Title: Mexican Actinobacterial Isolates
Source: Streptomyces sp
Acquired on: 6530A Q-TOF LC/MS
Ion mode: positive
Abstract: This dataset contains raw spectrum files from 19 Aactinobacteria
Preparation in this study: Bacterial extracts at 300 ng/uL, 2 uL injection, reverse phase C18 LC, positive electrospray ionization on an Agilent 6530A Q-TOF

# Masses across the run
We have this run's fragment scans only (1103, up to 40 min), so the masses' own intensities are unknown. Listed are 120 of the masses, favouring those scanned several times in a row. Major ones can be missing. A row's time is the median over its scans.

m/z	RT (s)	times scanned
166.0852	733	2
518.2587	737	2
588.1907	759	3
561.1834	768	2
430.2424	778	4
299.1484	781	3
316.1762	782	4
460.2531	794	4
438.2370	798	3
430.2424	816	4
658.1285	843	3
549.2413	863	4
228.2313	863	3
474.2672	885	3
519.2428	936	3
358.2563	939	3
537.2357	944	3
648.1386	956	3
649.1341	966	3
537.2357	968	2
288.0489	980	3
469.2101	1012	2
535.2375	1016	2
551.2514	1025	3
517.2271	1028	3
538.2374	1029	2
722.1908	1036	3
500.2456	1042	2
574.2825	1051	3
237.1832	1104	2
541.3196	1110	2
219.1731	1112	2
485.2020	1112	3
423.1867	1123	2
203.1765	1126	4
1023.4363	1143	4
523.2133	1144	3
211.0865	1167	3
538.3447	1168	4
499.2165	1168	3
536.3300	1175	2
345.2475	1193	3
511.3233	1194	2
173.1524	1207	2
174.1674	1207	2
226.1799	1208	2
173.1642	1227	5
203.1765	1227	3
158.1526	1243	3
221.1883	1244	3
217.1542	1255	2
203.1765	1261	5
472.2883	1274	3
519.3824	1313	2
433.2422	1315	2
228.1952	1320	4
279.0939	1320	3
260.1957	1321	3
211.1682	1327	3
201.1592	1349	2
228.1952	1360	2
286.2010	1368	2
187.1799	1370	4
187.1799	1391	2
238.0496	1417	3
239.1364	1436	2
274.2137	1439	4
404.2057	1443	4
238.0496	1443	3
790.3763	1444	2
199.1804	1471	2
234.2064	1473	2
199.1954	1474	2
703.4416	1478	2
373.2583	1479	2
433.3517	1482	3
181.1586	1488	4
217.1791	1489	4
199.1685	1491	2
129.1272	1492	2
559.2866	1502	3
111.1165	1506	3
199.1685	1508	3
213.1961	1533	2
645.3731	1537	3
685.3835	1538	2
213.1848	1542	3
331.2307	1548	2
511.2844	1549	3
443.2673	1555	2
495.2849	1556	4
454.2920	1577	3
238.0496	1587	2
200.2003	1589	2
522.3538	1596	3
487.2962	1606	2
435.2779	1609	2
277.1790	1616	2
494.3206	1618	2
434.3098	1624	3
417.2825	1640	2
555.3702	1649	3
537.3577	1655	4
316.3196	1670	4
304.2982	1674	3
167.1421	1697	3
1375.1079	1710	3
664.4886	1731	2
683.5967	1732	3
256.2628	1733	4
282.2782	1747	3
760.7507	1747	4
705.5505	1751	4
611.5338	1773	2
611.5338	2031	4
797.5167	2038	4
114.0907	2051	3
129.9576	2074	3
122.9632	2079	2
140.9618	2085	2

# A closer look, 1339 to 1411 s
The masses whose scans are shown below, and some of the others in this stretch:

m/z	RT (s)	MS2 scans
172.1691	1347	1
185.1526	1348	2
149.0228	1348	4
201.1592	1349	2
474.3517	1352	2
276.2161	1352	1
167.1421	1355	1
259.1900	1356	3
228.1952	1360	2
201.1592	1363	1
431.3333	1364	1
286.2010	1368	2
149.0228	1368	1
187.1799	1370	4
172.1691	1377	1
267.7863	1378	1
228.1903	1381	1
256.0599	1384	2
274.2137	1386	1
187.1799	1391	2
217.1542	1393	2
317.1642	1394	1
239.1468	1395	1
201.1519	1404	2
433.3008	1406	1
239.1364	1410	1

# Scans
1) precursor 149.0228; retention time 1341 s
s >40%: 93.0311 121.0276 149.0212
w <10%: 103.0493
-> Composition C8H5O3+; not identified further. Estimated probability 0.95.
Assigned peaks: m/z 121.0276 C7H5O2+ (CO lost); m/z 149.0212 precursor

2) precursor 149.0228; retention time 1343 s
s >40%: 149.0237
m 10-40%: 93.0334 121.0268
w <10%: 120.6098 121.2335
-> Ion formula probably C8H5O3+. Estimated probability 0.81.
Assigned peaks: m/z 93.0334 C6H5O+ (C2O2 lost); m/z 121.0268 C7H5O2+ (CO lost); m/z 149.0237 precursor

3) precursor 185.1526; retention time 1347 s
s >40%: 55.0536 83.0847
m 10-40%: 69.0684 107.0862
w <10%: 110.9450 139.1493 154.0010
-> Ion C11H21O2+, likely [M+H]+ of C11H20O2; structure open. Estimated probability 0.87.
Structure candidates, most likely first: 10-hydroxyundecanoic acid, CC(O)CCCCCCCCC(=O)O as [M+H-H2O]+ (18%); (5-methyl-2-propan-2-ylcyclohexyl) formate, CC1CCC(C(C)C)C(OC=O)C1 as [M+H]+ (6%); 3-Hexenyl 2-methylbutyrate, CCC=CCCOC(=O)C(C)CC as [M+H]+ (4%); 3-Hexenyl pentanoate, CCC=CCCOC(=O)CCCC as [M+H]+ (4%); other (68%)
Assigned peaks: m/z 55.0536 C4H7+ (C7H14O2 lost); m/z 69.0684 C5H9+ (C6H12O2 lost); m/z 83.0847 C6H11+ (C5H10O2 lost); m/z 107.0862 C8H11+; m/z 139.1493 C10H19+ (CH2O2 lost)

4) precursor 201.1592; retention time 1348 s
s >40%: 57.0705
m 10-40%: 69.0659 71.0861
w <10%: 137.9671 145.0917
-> [M+H]+ of C10H20N2O2; best candidate, uncertain: Valrocemide, CCCC(CCC)C(=O)NCC(N)=O. Estimated probability 0.60.
Structure candidates for C10H20N2O2 [M+H]+, most likely first: Valrocemide, CCCC(CCC)C(=O)NCC(N)=O (60%); other (40%)
Assigned peaks: m/z 57.0705 C4H9+ (C6H12N2O2 lost); m/z 71.0861 C5H11+ (C5H10N2O2 lost)

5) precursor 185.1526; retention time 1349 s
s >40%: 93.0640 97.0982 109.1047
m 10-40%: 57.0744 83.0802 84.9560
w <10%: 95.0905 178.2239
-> Ion formula probably C11H21O2+. This scan alone may not settle the call. Much of the strong signal is not assigned to this ion.

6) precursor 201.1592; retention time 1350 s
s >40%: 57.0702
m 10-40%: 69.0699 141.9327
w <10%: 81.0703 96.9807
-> [M+H]+ of C10H20N2O2; best candidate, uncertain: Valrocemide, CCCC(CCC)C(=O)NCC(N)=O. Estimated probability 0.52.
Structure candidates for C10H20N2O2 [M+H]+, most likely first: Valrocemide, CCCC(CCC)C(=O)NCC(N)=O (52%); other (48%)
Assigned peaks: m/z 57.0702 C4H9+ (C6H12N2O2 lost); m/z 69.0699 C5H9+ (C5H12N2O2 lost); m/z 81.0703 C6H9+ (C4H12N2O2 lost)

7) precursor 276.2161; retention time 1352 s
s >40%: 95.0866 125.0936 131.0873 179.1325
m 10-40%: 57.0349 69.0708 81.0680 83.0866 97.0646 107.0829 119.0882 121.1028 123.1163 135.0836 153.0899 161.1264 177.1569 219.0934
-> Ion formula probably C14H30NO4+. This ion alone may not settle the call. Much of the strong signal is not assigned to this ion.

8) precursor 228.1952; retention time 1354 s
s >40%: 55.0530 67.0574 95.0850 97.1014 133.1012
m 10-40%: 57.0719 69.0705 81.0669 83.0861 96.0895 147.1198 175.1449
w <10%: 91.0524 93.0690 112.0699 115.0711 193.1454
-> Composition C13H26NO2+; not identified further. Estimated probability 1.00.
Assigned peaks: m/z 55.0530 C4H7+ (C9H19NO2 lost); m/z 69.0705 C5H9+ (C8H17NO2 lost); m/z 83.0861 C6H11+ (C7H15NO2 lost); m/z 91.0524 C7H7+; m/z 93.0690 C7H9+; m/z 95.0850 C7H11+ (C6H15NO2 lost); m/z 97.1014 C7H13+ (C6H13NO2 lost); m/z 133.1012 C10H13+

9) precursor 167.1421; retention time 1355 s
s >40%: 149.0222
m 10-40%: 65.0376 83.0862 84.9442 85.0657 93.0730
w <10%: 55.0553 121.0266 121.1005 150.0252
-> Ion formula probably C11H19O+. Much of the strong signal is not assigned to this ion.

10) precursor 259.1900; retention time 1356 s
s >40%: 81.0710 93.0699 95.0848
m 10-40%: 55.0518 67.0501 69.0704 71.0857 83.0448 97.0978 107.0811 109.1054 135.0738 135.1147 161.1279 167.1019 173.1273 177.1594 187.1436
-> Ion C14H27O4+, likely [M+H]+ of C14H26O4; structure open. Much of the strong signal is not assigned to this ion.

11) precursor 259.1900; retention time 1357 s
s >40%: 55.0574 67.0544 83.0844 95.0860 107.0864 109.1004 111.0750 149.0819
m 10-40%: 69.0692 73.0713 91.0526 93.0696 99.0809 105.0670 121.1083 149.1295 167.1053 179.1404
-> Ion C14H27O4+, likely [M+H]+ of C14H26O4; structure open. Estimated probability 0.87.
Structure candidates for C14H26O4 [M+H]+, most likely first: Tetradecanedioic acid, O=C(O)CCCCCCCCCCCCC(=O)O (34%); other (66%)
Assigned peaks: m/z 67.0544 C5H7+ (C9H20O4 lost); m/z 69.0692 C5H9+ (C9H18O4 lost); m/z 83.0844 C6H11+ (C8H16O4 lost); m/z 91.0526 C7H7+; m/z 93.0696 C7H9+; m/z 95.0860 C7H11+ (C7H16O4 lost); m/z 99.0809 C6H11O+ (C8H16O3 lost); m/z 107.0864 C8H11+; m/z 109.1004 C8H13+ (C6H14O4 lost); m/z 149.0819 C6H13O4+ (C8H14 lost)

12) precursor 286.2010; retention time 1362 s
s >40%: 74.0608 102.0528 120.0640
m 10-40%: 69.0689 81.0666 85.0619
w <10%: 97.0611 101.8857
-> Composition C15H28NO4+; not identified further. Estimated probability 0.99.
Assigned peaks: m/z 69.0689 C5H9+; m/z 74.0608 C3H8NO+; m/z 120.0640 C4H10NO3+ (C11H18O lost)

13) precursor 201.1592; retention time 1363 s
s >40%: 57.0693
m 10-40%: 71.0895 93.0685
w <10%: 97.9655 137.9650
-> [M+H]+ of C10H20N2O2; best candidate, uncertain: Valrocemide, CCCC(CCC)C(=O)NCC(N)=O. Estimated probability 0.60.
Structure candidates for C10H20N2O2 [M+H]+, most likely first: Valrocemide, CCCC(CCC)C(=O)NCC(N)=O (60%); other (40%)
Assigned peaks: m/z 57.0693 C4H9+ (C6H12N2O2 lost); m/z 93.0685 C7H9+

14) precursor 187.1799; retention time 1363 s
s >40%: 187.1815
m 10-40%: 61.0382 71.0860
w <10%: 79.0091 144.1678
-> Ion formula probably C10H23N2O+. Estimated probability 0.52.
Structure candidates for C10H22N2O [M+H]+, most likely first: nonylurea, CCCCCCCCCNC(N)=O (10%); other (90%)
Assigned peaks: m/z 71.0860 C5H11+ (C5H12N2O lost); m/z 187.1815 precursor

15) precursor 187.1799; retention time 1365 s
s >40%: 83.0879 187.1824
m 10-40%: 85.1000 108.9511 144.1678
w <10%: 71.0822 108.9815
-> Composition C10H23N2O+; not identified further. This scan alone may not settle the call.

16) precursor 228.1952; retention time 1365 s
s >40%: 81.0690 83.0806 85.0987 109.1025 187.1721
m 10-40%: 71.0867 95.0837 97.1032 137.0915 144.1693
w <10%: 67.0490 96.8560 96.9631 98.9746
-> Ion formula probably C13H26NO2+. Much of the strong signal is not assigned to this ion.

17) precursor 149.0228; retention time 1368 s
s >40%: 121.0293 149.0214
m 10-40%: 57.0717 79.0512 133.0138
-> Ion formula probably C8H5O3+. Estimated probability 0.71.
Assigned peaks: m/z 121.0293 C7H5O2+ (CO lost); m/z 149.0214 precursor

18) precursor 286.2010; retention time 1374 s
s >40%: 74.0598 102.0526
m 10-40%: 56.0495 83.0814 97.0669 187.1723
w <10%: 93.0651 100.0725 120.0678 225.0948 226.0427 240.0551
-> Composition C15H28NO4+; not identified further. Much of the strong signal is not assigned to this ion.

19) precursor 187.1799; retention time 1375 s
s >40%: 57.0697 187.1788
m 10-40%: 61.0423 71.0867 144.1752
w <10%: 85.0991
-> Ion C10H23N2O+, likely [M+H]+ of C10H22N2O; structure open. Estimated probability 0.93.
Assigned peaks: m/z 57.0697 C4H9+ (C6H14N2O lost); m/z 71.0867 C5H11+ (C5H12N2O lost); m/z 144.1752 C9H22N+ (HNCO lost); m/z 187.1788 precursor

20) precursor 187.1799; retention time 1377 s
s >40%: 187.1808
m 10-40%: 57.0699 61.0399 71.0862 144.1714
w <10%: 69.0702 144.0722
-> Ion C10H23N2O+, likely [M+H]+ of C10H22N2O; structure open. Estimated probability 0.97.
Structure candidates for C10H22N2O [M+H]+, most likely first: 7-methyloctylurea, CC(C)CCCCCCNC(N)=O (21%); nonylurea, CCCCCCCCCNC(N)=O (5%); other (74%)
Assigned peaks: m/z 57.0699 C4H9+ (C6H14N2O lost); m/z 69.0702 C5H9+ (C5H14N2O lost); m/z 71.0862 C5H11+ (C5H12N2O lost); m/z 187.1808 precursor

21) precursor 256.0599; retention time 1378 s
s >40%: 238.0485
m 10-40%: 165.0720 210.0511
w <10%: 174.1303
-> [M+H]+ of C14H9NO4; best candidate, uncertain: Caboxamycin, O=C(O)c1cccc2oc(-c3ccccc3O)nc12. Estimated probability 0.57.
Assigned peaks: m/z 238.0485 C14H8NO3+ (H2O lost)

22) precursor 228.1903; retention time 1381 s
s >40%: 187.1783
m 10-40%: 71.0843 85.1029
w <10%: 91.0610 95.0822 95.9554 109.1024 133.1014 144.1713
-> Not annotated.

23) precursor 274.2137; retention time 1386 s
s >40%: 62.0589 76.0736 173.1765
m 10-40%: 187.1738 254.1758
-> Low-mass fragments fit 62.0589 C2H8NO+.

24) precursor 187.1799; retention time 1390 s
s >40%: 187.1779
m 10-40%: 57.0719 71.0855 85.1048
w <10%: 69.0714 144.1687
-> Ion C10H23N2O+, likely [M+H]+ of C10H22N2O; structure open.

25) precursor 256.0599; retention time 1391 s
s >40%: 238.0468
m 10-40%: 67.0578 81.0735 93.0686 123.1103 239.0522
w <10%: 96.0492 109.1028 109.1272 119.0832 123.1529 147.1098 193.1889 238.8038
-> Losses from the precursor: H2O to 238.0468. Tentative formulas, best first: C7H15NO7P+, score 0.25; C9H15KNO5+, score 0.12.

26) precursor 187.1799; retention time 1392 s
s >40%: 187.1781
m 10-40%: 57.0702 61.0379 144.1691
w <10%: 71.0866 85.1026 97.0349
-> Ion C10H23N2O+, likely [M+H]+ of C10H22N2O; structure open. Estimated probability 0.93.
Structure candidates for C10H22N2O [M+H]+, most likely first: 7-methyloctylurea, CC(C)CCCCCCNC(N)=O (20%); nonylurea, CCCCCCCCCNC(N)=O (5%); other (75%)
Assigned peaks: m/z 57.0702 C4H9+ (C6H14N2O lost); m/z 71.0866 C5H11+ (C5H12N2O lost); m/z 85.1026 C6H13+ (C4H10N2O lost); m/z 187.1781 precursor

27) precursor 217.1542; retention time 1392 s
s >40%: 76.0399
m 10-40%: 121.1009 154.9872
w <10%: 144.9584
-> Ion C10H21N2O3+, likely [M+H]+ of C10H20N2O3; structure open. This scan alone may not settle the call. Estimated probability 0.74.
Assigned peaks: m/z 76.0399 C2H6NO2+ (C8H15NO lost); m/z 121.1009 C9H13+

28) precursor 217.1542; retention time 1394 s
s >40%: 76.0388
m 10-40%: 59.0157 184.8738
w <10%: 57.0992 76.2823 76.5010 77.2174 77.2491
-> Ion C10H21N2O3+, likely [M+H]+ of C10H20N2O3; structure open. Estimated probability 0.80.
Assigned peaks: m/z 76.0388 C2H6NO2+ (C8H15NO lost)

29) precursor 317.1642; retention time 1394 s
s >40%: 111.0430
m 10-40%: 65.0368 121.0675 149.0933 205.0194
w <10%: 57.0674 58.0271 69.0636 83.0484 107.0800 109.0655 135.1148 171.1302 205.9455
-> Low-mass fragments fit 107.0800 C3H11N2O2+, 58.0271 C2H4NO+.

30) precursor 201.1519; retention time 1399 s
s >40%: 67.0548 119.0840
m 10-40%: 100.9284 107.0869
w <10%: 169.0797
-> Not annotated.

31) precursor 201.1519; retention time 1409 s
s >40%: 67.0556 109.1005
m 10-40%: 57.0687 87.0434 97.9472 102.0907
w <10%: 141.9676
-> Low-mass fragments fit 67.0556 C5H7+.

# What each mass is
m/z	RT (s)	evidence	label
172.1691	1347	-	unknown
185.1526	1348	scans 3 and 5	probably C11H20O2 [M+H]+
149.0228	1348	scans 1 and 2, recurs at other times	C8H5O3+ (perhaps background, or a peak's tail)
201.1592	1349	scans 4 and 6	tentatively Valrocemide, C10H20N2O2 [M+H]+
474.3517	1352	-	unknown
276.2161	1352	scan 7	tentatively C14H30NO4+ (the spectrum may be mixed)
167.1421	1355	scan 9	tentatively C11H19O+ (the spectrum may be mixed)
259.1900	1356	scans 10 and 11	probably C14H26O4 [M+H]+ (the spectrum may be mixed)
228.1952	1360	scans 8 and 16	C13H26NO2+
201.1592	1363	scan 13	tentatively Valrocemide, C10H20N2O2 [M+H]+
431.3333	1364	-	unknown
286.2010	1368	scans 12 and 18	C15H28NO4+
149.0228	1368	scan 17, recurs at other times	tentatively C8H5O3+ (perhaps background, or a peak's tail)
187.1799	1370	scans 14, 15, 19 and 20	probably C10H22N2O [M+H]+
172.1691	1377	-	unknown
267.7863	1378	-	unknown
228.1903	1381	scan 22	unknown
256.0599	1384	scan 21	tentatively Caboxamycin, C14H9NO4 [M+H]+
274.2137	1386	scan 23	unknown
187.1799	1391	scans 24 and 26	probably C10H22N2O [M+H]+
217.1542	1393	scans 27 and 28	probably C10H20N2O3 [M+H]+
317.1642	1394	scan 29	unknown
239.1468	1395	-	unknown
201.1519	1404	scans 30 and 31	unknown
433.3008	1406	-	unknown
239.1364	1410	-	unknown